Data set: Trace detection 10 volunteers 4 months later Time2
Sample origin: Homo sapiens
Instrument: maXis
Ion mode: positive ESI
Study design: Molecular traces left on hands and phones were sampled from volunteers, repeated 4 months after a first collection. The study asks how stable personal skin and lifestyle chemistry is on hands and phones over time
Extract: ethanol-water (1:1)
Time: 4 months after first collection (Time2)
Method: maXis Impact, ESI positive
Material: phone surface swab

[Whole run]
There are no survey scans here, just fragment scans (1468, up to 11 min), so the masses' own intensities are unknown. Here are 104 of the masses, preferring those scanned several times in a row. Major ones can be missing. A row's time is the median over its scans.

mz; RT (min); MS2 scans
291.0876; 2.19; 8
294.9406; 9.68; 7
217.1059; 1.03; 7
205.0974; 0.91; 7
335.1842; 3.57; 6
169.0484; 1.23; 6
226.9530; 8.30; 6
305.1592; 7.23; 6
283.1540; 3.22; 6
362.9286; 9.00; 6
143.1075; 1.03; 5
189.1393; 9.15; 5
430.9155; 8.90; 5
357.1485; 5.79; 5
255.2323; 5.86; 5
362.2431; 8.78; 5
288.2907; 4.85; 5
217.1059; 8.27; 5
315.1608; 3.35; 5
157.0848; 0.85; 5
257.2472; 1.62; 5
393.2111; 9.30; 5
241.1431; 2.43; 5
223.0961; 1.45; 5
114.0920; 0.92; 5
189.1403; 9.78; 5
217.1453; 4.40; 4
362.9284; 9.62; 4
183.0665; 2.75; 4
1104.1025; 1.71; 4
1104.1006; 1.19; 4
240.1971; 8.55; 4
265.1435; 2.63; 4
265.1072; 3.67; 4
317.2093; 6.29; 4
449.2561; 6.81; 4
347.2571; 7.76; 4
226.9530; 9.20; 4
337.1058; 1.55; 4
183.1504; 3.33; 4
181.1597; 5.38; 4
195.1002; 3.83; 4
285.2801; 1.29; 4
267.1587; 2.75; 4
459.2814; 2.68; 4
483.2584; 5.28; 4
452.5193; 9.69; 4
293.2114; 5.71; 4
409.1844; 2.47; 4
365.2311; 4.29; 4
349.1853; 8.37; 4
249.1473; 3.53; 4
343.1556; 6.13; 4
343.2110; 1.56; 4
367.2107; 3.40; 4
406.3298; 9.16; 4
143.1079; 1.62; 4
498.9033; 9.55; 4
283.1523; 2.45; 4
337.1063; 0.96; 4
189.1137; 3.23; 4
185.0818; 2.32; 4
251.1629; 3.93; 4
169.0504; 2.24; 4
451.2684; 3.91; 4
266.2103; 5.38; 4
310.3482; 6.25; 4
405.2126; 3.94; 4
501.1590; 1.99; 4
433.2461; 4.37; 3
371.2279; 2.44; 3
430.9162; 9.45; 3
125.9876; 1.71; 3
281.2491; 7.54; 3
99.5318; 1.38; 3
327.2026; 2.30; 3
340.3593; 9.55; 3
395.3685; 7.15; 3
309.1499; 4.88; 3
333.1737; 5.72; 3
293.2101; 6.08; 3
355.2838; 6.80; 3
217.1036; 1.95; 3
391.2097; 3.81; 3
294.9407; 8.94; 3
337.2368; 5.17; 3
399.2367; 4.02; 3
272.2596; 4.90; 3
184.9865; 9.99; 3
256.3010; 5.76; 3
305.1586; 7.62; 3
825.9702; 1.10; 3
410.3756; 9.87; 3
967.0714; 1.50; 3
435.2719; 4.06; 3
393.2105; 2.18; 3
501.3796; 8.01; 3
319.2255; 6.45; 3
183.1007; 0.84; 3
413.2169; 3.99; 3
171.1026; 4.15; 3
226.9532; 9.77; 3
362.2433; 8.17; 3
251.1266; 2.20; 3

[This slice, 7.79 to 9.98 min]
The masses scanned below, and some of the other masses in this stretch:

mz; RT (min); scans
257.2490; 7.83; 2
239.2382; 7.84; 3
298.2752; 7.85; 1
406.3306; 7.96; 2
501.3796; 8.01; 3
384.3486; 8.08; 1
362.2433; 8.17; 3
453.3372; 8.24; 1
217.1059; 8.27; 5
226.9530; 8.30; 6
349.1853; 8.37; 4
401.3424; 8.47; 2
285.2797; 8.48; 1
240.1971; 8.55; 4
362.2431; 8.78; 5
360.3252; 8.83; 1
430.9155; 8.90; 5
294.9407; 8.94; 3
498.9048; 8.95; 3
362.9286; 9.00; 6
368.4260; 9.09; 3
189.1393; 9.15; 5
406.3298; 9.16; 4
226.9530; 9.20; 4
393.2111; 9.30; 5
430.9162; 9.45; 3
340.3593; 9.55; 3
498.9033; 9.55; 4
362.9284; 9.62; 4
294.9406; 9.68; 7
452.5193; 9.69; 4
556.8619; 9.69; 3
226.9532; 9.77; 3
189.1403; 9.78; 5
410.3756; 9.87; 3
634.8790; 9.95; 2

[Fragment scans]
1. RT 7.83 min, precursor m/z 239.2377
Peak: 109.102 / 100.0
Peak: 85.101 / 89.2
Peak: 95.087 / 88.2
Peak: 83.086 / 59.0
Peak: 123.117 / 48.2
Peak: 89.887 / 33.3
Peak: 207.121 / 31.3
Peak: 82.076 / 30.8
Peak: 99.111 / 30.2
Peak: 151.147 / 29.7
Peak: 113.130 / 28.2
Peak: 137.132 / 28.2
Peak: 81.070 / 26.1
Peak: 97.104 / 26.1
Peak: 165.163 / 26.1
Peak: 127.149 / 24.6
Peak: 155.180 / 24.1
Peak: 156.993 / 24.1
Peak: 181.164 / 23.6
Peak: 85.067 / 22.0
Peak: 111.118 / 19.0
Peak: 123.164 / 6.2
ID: The ion is C16H31O+. Class: Fatty Acyls.
Annotated peaks:
m/z 81.070 C6H9+
m/z 83.086 C6H11+
m/z 85.101 C6H13+
m/z 95.087 C7H11+
m/z 109.102 C8H13+
m/z 111.118 C8H15+
m/z 123.117 C9H15+
m/z 127.149 C9H19+
m/z 137.132 C10H17+
m/z 151.147 C11H19+
m/z 155.180 C11H23+
m/z 165.163 C12H21+

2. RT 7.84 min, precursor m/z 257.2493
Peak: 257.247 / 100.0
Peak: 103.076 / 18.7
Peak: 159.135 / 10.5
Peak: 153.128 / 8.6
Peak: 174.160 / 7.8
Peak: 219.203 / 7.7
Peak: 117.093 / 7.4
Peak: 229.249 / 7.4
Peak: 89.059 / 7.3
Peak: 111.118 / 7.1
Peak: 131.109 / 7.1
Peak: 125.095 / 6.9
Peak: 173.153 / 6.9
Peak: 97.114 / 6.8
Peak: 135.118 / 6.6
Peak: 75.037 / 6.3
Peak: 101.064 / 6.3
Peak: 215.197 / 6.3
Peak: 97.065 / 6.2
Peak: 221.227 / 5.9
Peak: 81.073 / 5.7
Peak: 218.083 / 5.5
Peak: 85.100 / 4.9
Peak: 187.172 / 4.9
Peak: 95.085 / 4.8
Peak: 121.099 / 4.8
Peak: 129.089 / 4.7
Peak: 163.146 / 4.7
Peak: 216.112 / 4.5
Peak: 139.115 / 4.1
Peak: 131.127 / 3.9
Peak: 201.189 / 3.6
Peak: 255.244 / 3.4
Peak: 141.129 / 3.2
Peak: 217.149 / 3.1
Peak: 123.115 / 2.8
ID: Best ion formula, uncertain: C16H33O2+.

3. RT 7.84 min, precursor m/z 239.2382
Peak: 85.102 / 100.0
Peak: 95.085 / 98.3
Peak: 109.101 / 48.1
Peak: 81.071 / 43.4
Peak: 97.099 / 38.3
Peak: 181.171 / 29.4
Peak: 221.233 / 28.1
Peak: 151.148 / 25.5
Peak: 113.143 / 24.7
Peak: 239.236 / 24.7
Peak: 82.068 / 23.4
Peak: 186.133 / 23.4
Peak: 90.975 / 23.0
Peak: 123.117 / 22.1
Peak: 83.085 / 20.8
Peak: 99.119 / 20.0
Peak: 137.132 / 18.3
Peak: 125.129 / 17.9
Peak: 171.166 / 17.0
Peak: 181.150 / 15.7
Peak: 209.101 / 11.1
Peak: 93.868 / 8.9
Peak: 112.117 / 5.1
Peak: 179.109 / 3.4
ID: The ion is C16H31O+.
Annotated peaks:
m/z 81.071 C6H9+
m/z 83.085 C6H11+
m/z 85.102 C6H13+
m/z 95.085 C7H11+
m/z 97.099 C7H13+
m/z 109.101 C8H13+
m/z 123.117 C9H15+
m/z 137.132 C10H17+
m/z 151.148 C11H19+
m/z 239.236 C16H31O+ precursor

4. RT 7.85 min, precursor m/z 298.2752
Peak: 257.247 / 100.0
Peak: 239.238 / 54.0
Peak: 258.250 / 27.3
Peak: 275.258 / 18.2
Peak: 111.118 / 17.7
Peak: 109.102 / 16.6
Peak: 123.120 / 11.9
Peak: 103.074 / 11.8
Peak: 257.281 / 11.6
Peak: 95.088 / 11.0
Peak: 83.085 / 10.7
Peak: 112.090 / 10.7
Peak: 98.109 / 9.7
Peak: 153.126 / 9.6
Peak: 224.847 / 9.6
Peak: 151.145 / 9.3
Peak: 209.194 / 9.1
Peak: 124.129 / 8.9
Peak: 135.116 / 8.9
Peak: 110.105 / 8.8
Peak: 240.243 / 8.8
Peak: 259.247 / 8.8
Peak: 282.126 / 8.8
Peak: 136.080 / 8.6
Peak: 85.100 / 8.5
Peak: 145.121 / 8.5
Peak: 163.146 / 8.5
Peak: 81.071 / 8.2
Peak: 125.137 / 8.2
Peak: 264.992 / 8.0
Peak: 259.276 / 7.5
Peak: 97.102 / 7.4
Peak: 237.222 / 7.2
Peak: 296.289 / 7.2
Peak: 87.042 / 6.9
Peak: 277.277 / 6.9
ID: Best ion formula, uncertain: C18H36NO2+.
Annotated peaks:
m/z 81.071 C6H9+
m/z 83.085 C6H11+
m/z 85.100 C6H13+
m/z 87.042 C4H7O2+
m/z 97.102 C7H13+
m/z 103.074 C5H11O2+
m/z 109.102 C8H13+
m/z 111.118 C8H15+
m/z 135.116 C10H15+
m/z 145.121 C8H17O2+
m/z 153.126 C10H17O+
m/z 163.146 C12H19+
m/z 237.222 C16H29O+
m/z 239.238 C16H31O+
m/z 257.247 C16H33O2+

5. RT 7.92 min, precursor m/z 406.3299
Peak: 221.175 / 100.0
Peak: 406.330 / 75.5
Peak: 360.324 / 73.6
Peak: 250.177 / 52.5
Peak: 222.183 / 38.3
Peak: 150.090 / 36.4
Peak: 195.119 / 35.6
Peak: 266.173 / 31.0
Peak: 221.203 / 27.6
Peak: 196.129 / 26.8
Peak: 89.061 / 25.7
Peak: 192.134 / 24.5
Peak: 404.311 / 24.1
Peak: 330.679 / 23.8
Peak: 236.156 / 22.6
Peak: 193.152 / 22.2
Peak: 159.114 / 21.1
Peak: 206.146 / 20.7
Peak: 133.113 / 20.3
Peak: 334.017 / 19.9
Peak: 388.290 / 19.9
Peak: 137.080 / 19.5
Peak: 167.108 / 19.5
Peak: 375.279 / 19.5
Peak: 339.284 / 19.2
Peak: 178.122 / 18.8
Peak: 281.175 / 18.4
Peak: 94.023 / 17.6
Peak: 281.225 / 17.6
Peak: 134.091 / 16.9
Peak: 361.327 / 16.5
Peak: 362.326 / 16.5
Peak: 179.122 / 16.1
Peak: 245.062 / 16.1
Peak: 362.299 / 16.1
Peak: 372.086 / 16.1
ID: Best ion formula, uncertain: C25H44NO3+. A better scan would help confirm this.

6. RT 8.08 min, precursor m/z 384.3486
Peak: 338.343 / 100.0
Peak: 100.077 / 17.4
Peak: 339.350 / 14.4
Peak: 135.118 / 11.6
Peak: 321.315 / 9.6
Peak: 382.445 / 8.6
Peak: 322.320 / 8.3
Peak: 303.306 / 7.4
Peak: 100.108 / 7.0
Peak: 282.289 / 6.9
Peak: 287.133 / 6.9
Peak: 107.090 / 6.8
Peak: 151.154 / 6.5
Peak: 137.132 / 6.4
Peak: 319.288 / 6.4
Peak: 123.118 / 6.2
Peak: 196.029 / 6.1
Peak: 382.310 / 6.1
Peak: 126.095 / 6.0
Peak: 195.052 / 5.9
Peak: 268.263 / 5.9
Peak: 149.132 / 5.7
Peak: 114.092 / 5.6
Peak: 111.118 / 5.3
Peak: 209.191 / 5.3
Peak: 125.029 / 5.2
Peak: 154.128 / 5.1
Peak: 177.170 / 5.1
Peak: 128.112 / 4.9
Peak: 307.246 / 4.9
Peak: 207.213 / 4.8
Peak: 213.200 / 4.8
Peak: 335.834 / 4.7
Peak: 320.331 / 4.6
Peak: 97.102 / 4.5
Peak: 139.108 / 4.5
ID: Best ion formula, uncertain: C23H46NO3+.
Annotated peaks:
m/z 97.102 C7H13+
m/z 100.077 C5H10NO+
m/z 111.118 C8H15+
m/z 114.092 C6H12NO+
m/z 123.118 C9H15+
m/z 135.118 C10H15+
m/z 137.132 C10H17+
m/z 149.132 C11H17+
m/z 207.213 C15H27+
m/z 209.191 C14H25O+
m/z 268.263 C17H34NO+
m/z 303.306 C22H39+
m/z 320.331 C22H42N+
m/z 321.315 C22H41O+
m/z 338.343 C22H44NO+

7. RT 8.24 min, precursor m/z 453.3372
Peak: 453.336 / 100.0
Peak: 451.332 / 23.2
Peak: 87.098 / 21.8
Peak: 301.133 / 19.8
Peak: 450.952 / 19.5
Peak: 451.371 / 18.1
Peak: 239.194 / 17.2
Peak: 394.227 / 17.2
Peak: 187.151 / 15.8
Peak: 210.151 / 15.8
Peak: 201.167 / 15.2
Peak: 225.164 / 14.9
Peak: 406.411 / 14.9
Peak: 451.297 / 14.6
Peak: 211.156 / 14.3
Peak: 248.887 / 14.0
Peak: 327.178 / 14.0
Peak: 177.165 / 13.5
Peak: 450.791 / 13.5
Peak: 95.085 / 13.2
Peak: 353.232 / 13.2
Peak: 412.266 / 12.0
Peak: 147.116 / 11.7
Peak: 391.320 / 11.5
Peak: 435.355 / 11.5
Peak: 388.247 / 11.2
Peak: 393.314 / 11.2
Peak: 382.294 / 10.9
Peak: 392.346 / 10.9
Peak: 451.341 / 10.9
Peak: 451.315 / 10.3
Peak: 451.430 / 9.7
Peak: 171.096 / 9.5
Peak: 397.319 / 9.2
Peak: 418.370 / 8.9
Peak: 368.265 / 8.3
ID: Best ion formula, uncertain: C30H45O3+. Some main peaks are unassigned, so the spectrum may be mixed.

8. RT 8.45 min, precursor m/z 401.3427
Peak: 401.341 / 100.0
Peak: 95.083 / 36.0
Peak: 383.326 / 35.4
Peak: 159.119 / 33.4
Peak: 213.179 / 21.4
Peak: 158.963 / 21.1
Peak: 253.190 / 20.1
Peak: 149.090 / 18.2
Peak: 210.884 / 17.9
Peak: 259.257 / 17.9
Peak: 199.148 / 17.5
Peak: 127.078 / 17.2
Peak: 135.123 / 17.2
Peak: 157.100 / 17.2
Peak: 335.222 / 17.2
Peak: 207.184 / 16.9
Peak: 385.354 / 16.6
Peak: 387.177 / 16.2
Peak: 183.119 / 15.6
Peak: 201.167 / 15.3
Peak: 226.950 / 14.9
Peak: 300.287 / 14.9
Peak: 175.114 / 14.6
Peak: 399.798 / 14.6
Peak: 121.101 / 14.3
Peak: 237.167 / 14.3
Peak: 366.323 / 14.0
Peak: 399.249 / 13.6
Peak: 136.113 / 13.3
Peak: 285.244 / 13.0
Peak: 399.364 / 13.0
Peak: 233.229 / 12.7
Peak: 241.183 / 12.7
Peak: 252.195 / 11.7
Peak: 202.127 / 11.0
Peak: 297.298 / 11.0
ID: Best ion formula, uncertain: C27H45O2+. Some main peaks are unassigned, so the spectrum may be mixed.

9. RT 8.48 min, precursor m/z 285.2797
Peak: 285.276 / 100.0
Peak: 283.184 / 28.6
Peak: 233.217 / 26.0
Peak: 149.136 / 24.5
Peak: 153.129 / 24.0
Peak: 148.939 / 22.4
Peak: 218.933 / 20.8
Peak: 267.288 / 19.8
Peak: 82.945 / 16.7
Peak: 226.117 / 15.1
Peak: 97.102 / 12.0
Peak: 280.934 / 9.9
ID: Best ion formula, uncertain: C18H37O2+. A better scan would help confirm this.

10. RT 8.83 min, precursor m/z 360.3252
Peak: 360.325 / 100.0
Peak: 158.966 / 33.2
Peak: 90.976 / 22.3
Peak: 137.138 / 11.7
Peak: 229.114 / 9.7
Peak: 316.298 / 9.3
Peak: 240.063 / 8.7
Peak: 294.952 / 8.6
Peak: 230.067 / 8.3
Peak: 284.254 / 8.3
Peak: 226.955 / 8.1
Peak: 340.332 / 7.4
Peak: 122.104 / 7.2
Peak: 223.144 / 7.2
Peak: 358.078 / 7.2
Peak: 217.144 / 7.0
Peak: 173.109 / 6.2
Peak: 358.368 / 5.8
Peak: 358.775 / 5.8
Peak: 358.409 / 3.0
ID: Best ion formula, uncertain: C22H43NNaO+. Another ion of the same compound would help confirm this.

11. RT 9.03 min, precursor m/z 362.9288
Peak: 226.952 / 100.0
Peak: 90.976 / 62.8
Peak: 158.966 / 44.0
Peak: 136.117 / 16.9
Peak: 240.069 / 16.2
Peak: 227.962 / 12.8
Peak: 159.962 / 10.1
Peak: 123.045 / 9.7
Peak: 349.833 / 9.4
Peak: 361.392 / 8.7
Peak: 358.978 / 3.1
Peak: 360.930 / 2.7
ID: Reads as salt cluster ion.

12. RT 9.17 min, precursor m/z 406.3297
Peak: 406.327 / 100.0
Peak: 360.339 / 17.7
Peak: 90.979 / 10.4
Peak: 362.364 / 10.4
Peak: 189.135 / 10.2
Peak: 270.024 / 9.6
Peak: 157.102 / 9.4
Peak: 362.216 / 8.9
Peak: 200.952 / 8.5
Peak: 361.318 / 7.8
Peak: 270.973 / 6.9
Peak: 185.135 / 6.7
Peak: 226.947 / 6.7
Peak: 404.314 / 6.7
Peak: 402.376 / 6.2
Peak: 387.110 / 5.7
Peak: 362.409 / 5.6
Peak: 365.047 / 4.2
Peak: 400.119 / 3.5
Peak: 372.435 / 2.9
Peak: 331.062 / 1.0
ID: Best ion formula, uncertain: C23H45NNaO3+. Another ion of the same compound would help confirm this.

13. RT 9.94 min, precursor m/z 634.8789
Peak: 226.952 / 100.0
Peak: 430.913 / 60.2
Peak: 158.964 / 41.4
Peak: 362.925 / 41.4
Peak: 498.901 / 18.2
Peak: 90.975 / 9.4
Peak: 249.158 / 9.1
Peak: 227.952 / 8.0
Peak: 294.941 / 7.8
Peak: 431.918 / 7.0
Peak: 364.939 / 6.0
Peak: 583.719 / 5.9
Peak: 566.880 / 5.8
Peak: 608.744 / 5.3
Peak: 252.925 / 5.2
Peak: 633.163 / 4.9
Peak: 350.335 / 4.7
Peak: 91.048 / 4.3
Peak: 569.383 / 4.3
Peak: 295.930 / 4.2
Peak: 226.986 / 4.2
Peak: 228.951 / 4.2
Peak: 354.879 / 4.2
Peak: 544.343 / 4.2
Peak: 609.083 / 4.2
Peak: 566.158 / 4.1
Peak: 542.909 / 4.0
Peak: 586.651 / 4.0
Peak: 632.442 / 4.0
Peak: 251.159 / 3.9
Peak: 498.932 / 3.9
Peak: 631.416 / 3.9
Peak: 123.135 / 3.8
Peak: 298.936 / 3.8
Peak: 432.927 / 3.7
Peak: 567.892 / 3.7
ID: Reads as salt cluster ion.

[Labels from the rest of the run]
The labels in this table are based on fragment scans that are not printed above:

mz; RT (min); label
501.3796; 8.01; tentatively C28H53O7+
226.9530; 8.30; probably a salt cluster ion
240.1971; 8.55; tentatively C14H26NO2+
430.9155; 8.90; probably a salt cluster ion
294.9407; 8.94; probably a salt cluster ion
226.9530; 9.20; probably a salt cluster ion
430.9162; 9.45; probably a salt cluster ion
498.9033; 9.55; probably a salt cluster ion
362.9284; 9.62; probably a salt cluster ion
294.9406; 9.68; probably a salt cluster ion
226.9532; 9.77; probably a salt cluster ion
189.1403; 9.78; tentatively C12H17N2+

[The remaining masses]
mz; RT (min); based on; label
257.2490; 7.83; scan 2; tentatively C16H33O2+
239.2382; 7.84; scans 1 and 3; C16H31O+
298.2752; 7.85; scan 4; tentatively C18H36NO2+
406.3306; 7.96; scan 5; tentatively C25H44NO3+
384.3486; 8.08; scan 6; tentatively C23H46NO3+
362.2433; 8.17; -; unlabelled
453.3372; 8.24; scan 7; tentatively C30H45O3+ (the spectrum may be mixed)
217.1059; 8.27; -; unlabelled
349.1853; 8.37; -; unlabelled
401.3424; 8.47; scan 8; tentatively C27H45O2+ (the spectrum may be mixed)
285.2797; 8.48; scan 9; tentatively C18H37O2+
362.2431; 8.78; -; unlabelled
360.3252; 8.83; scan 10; tentatively C22H43NNaO+
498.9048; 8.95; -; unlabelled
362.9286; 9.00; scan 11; probably a salt cluster ion
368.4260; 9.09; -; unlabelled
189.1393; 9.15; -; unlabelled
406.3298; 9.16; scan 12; tentatively C23H45NNaO3+
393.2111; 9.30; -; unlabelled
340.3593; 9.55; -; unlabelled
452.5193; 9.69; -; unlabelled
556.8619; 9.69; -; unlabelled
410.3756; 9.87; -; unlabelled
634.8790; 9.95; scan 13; probably a salt cluster ion